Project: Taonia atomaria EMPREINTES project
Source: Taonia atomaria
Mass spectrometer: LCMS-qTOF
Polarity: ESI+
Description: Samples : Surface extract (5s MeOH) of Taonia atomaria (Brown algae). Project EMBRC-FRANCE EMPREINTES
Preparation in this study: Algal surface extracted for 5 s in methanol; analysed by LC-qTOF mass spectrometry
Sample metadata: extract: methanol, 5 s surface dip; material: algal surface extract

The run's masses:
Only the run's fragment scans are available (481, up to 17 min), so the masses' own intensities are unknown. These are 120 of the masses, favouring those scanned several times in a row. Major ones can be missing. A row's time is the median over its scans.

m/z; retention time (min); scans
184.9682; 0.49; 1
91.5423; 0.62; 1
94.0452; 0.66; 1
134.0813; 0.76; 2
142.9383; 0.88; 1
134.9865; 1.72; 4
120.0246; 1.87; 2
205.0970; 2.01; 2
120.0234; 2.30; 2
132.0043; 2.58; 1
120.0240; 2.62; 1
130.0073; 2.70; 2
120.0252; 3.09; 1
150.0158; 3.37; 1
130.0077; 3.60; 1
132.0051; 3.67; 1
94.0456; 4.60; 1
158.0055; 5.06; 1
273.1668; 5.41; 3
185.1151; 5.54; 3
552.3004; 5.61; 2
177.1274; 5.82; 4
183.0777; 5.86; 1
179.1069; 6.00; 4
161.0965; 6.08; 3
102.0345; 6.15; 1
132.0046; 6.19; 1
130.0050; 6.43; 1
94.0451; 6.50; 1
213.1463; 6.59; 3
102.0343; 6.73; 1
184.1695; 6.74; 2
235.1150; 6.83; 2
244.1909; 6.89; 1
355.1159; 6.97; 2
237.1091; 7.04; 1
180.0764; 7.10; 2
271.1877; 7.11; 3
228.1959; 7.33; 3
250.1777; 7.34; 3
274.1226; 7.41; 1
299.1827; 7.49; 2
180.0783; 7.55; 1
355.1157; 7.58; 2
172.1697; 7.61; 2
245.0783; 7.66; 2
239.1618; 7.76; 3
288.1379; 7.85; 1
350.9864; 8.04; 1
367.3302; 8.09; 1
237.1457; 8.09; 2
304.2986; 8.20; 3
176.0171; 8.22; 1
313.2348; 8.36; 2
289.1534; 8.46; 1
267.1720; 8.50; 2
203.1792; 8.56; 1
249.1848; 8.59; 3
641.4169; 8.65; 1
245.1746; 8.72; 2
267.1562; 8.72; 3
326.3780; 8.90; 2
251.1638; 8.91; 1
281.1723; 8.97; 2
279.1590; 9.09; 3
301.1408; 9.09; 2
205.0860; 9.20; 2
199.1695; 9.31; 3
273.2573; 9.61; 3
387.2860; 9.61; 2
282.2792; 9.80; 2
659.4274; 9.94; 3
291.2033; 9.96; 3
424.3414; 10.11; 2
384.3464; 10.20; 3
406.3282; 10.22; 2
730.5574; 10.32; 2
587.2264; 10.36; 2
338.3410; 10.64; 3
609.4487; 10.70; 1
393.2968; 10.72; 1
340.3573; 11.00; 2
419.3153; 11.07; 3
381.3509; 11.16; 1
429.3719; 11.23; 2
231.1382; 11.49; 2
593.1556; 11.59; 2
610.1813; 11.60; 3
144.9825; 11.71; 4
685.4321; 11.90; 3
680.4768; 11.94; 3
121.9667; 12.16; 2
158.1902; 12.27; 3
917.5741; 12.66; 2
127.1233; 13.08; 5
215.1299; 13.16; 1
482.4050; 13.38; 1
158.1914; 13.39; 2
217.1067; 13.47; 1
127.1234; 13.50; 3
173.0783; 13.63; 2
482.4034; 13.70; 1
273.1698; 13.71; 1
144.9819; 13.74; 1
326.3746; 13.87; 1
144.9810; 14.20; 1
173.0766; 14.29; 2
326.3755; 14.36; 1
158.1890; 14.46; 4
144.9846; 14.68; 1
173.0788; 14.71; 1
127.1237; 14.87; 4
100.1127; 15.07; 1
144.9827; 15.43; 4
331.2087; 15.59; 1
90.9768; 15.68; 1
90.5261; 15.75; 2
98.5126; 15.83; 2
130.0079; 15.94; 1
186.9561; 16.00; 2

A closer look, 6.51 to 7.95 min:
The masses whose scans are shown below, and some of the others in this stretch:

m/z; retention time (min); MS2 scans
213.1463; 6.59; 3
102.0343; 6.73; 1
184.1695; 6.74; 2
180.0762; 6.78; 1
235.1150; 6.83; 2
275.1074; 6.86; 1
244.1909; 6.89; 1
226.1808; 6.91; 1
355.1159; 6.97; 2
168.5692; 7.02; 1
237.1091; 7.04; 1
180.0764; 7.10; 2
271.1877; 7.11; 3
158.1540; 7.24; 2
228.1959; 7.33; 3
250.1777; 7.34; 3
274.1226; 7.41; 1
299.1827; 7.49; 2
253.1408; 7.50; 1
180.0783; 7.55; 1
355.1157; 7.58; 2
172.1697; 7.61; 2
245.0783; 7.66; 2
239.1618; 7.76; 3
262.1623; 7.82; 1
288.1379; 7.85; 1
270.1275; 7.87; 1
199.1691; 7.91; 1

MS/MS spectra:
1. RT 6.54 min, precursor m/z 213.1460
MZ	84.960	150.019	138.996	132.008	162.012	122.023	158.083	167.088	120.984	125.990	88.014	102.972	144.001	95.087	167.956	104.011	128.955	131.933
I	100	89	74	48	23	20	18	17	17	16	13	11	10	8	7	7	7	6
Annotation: Ion formula probably C12H21O3+. The call may need more than this one scan. Much of the strong signal is not assigned to this ion.

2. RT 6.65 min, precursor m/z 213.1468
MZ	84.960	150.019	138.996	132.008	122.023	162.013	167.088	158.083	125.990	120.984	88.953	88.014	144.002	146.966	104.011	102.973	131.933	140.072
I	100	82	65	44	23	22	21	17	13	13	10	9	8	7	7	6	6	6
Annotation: Ion formula probably C12H21O3+. The call may need more than this one scan. Much of the strong signal is not assigned to this ion.

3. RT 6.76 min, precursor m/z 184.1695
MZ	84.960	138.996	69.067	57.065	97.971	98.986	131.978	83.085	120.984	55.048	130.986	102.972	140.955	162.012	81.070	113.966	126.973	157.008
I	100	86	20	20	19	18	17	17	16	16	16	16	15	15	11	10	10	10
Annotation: Fragments with one fitting formula: 83.085 C6H11+, 81.070 C6H9+. No confident formula. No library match.

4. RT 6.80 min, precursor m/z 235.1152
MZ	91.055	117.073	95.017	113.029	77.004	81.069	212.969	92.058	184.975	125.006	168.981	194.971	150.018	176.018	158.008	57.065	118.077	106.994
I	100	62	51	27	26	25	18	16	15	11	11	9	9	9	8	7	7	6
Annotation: Ion formula probably C14H19OS+. Estimated probability 0.59.
Peak formulas, by exact mass: 125.006 = C6H5OS+; 117.073 = C6H13S+; 91.055 = C7H7+; 81.069 = C6H9+

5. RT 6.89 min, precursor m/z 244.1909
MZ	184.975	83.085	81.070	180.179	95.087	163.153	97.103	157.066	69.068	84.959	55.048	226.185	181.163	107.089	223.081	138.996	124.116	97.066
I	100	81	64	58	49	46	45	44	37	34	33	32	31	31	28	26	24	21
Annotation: Ion formula C13H26NO3+; adduct and structure open. This scan alone may not settle the call. Much of the strong signal is not assigned to this ion.

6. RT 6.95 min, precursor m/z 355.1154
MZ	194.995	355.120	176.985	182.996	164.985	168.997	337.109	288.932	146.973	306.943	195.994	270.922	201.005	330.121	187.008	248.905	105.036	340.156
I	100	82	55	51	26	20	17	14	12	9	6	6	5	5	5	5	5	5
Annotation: Mass differences fit H2O to 337.109. Candidate ion formulas, none certain: C12H23N2O8S+ 0.32. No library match.

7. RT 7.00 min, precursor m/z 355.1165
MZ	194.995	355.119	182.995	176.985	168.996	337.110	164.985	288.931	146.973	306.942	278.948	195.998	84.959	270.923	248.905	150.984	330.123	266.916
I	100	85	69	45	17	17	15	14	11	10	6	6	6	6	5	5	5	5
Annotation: Mass differences fit H2O to 337.110. Candidate ion formulas, none certain: C15H24NaO6S+ 0.27. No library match.

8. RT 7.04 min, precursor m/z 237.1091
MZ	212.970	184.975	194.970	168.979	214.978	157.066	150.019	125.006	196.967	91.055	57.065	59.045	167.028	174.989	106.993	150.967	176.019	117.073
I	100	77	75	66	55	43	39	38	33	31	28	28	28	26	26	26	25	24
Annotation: No confident formula. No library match.

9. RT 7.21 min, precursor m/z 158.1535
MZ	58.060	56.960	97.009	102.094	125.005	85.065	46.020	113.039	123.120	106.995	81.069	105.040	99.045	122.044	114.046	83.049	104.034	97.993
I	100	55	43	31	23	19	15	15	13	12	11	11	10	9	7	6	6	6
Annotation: No confident formula. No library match.

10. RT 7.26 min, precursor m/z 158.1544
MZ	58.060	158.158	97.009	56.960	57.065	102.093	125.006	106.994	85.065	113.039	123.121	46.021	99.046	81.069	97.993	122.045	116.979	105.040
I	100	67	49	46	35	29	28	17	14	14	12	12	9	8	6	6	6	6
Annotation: Mass differences fit C4H8 to 102.093. No confident formula. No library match.

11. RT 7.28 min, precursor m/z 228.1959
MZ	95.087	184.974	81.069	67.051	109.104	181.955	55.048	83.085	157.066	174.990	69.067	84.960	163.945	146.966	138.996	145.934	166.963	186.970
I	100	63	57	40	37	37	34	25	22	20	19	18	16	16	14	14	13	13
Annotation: Ion formula C13H26NO2+; adduct and structure open. This scan alone may not settle the call. Much of the strong signal is not assigned to this ion.

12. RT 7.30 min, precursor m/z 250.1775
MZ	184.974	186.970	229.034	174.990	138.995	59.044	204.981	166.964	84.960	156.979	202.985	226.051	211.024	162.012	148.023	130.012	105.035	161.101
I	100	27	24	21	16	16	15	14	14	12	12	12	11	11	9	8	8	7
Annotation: Ion formula probably C13H25NNaO2+. Another ion of the same compound would help confirm this. Much of the strong signal is not assigned to this ion.

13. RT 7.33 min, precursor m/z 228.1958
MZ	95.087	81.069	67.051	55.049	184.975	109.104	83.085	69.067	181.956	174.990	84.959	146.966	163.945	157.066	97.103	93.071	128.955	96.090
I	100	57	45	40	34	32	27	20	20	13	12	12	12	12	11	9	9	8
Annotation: Ion formula probably C13H26NO2+. Much of the strong signal is not assigned to this ion.

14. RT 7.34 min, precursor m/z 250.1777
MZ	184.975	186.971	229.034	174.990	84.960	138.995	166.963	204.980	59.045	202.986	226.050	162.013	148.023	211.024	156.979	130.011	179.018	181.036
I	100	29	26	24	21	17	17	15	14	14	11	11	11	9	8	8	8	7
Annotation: Ion formula probably C13H25NNaO2+. Another ion of the same compound would help confirm this. Much of the strong signal is not assigned to this ion.

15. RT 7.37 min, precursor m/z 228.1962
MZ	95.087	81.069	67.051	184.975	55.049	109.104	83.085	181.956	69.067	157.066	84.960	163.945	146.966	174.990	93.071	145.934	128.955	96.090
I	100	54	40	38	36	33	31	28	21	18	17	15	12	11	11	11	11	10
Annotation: Ion formula probably C13H26NO2+. This scan alone may not settle the call. Much of the strong signal is not assigned to this ion.

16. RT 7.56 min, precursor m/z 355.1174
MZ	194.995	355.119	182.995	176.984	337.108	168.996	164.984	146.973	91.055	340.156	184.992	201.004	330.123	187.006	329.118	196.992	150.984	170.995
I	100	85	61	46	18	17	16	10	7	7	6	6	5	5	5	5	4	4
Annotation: Mass differences fit H2O to 337.108. Fragments with one fitting formula: 91.055 C7H7+. No confident formula. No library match.

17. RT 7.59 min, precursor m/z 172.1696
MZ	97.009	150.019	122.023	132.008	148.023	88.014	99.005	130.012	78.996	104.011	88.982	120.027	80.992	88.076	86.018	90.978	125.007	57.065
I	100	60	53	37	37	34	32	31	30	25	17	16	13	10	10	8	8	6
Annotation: Ion formula probably C10H22NO+. Much of the strong signal is not assigned to this ion.

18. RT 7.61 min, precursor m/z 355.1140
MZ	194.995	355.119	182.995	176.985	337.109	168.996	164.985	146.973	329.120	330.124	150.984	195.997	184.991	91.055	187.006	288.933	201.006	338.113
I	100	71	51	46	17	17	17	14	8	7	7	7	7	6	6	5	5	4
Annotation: Fragments with one fitting formula: 91.055 C7H7+. Candidate ion formulas, none certain: C12H23N2O8S+ 0.08. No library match.

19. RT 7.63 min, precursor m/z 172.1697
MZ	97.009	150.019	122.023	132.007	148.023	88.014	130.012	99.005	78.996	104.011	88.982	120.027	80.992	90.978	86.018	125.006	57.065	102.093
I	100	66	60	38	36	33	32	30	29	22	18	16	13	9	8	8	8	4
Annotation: Ion formula probably C10H22NO+. Much of the strong signal is not assigned to this ion.

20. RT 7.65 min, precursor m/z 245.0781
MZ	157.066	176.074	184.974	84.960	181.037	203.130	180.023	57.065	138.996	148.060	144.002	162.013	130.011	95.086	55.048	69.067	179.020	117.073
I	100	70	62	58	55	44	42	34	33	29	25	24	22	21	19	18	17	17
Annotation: Ion formula probably C12H14NaO4+. This scan alone may not settle the call. Much of the strong signal is not assigned to this ion.

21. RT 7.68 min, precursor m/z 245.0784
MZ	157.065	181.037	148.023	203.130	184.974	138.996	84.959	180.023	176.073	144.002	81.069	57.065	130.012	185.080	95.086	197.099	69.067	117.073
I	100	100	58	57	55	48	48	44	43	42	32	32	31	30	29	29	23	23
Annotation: Ion formula probably C12H14NaO4+. Much of the strong signal is not assigned to this ion.

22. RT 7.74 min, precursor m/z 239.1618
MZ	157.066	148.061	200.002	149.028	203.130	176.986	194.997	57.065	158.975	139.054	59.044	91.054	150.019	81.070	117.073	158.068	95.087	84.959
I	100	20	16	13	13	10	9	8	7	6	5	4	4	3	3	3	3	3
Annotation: Ion formula probably C14H23O3+. The call may need more than this one scan. Much of the strong signal is not assigned to this ion.

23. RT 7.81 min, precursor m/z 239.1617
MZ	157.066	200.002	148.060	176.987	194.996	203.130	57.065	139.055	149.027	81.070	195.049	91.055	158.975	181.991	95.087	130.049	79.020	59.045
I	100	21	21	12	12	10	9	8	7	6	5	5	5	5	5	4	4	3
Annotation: No confident formula. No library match.

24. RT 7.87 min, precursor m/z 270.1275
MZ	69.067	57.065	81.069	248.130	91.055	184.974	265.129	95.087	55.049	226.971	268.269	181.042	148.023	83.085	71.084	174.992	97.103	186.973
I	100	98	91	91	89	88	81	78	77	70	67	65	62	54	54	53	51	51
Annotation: Fragments with one fitting formula: 95.087 C7H11+, 91.055 C7H7+, 83.085 C6H11+. Possible markers: 91.055 (benzyl or tropylium). No confident formula. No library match.

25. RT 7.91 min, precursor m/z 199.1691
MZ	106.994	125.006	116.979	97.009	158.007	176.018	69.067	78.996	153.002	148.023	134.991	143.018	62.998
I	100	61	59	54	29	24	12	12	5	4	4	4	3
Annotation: Ion formula probably C12H23O2+. This scan alone may not settle the call. Much of the strong signal is not assigned to this ion.

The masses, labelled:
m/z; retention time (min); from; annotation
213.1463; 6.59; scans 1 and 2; tentatively C12H21O3+ (the spectrum may be mixed)
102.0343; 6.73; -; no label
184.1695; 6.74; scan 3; no label
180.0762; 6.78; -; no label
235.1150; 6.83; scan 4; tentatively C14H19OS+
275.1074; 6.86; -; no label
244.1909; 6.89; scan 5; probably C13H26NO3+ (the spectrum may be mixed)
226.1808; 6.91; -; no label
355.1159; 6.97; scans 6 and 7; no label
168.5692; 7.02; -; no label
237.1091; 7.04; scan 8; no label
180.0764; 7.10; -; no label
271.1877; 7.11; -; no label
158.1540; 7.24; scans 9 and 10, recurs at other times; no label (perhaps background, or a peak's tail)
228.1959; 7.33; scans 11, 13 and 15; probably C13H26NO2+ (the spectrum may be mixed)
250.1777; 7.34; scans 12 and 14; tentatively C13H25NNaO2+ (the spectrum may be mixed)
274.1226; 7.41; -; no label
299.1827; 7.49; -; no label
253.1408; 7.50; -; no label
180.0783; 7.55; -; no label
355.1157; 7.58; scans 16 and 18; no label
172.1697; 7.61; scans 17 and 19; tentatively C10H22NO+ (the spectrum may be mixed)
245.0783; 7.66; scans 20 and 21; tentatively C12H14NaO4+ (the spectrum may be mixed)
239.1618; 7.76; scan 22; tentatively C14H23O3+ (the spectrum may be mixed)
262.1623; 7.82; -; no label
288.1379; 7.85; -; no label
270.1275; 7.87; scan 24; no label
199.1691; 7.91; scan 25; tentatively C12H23O2+ (the spectrum may be mixed)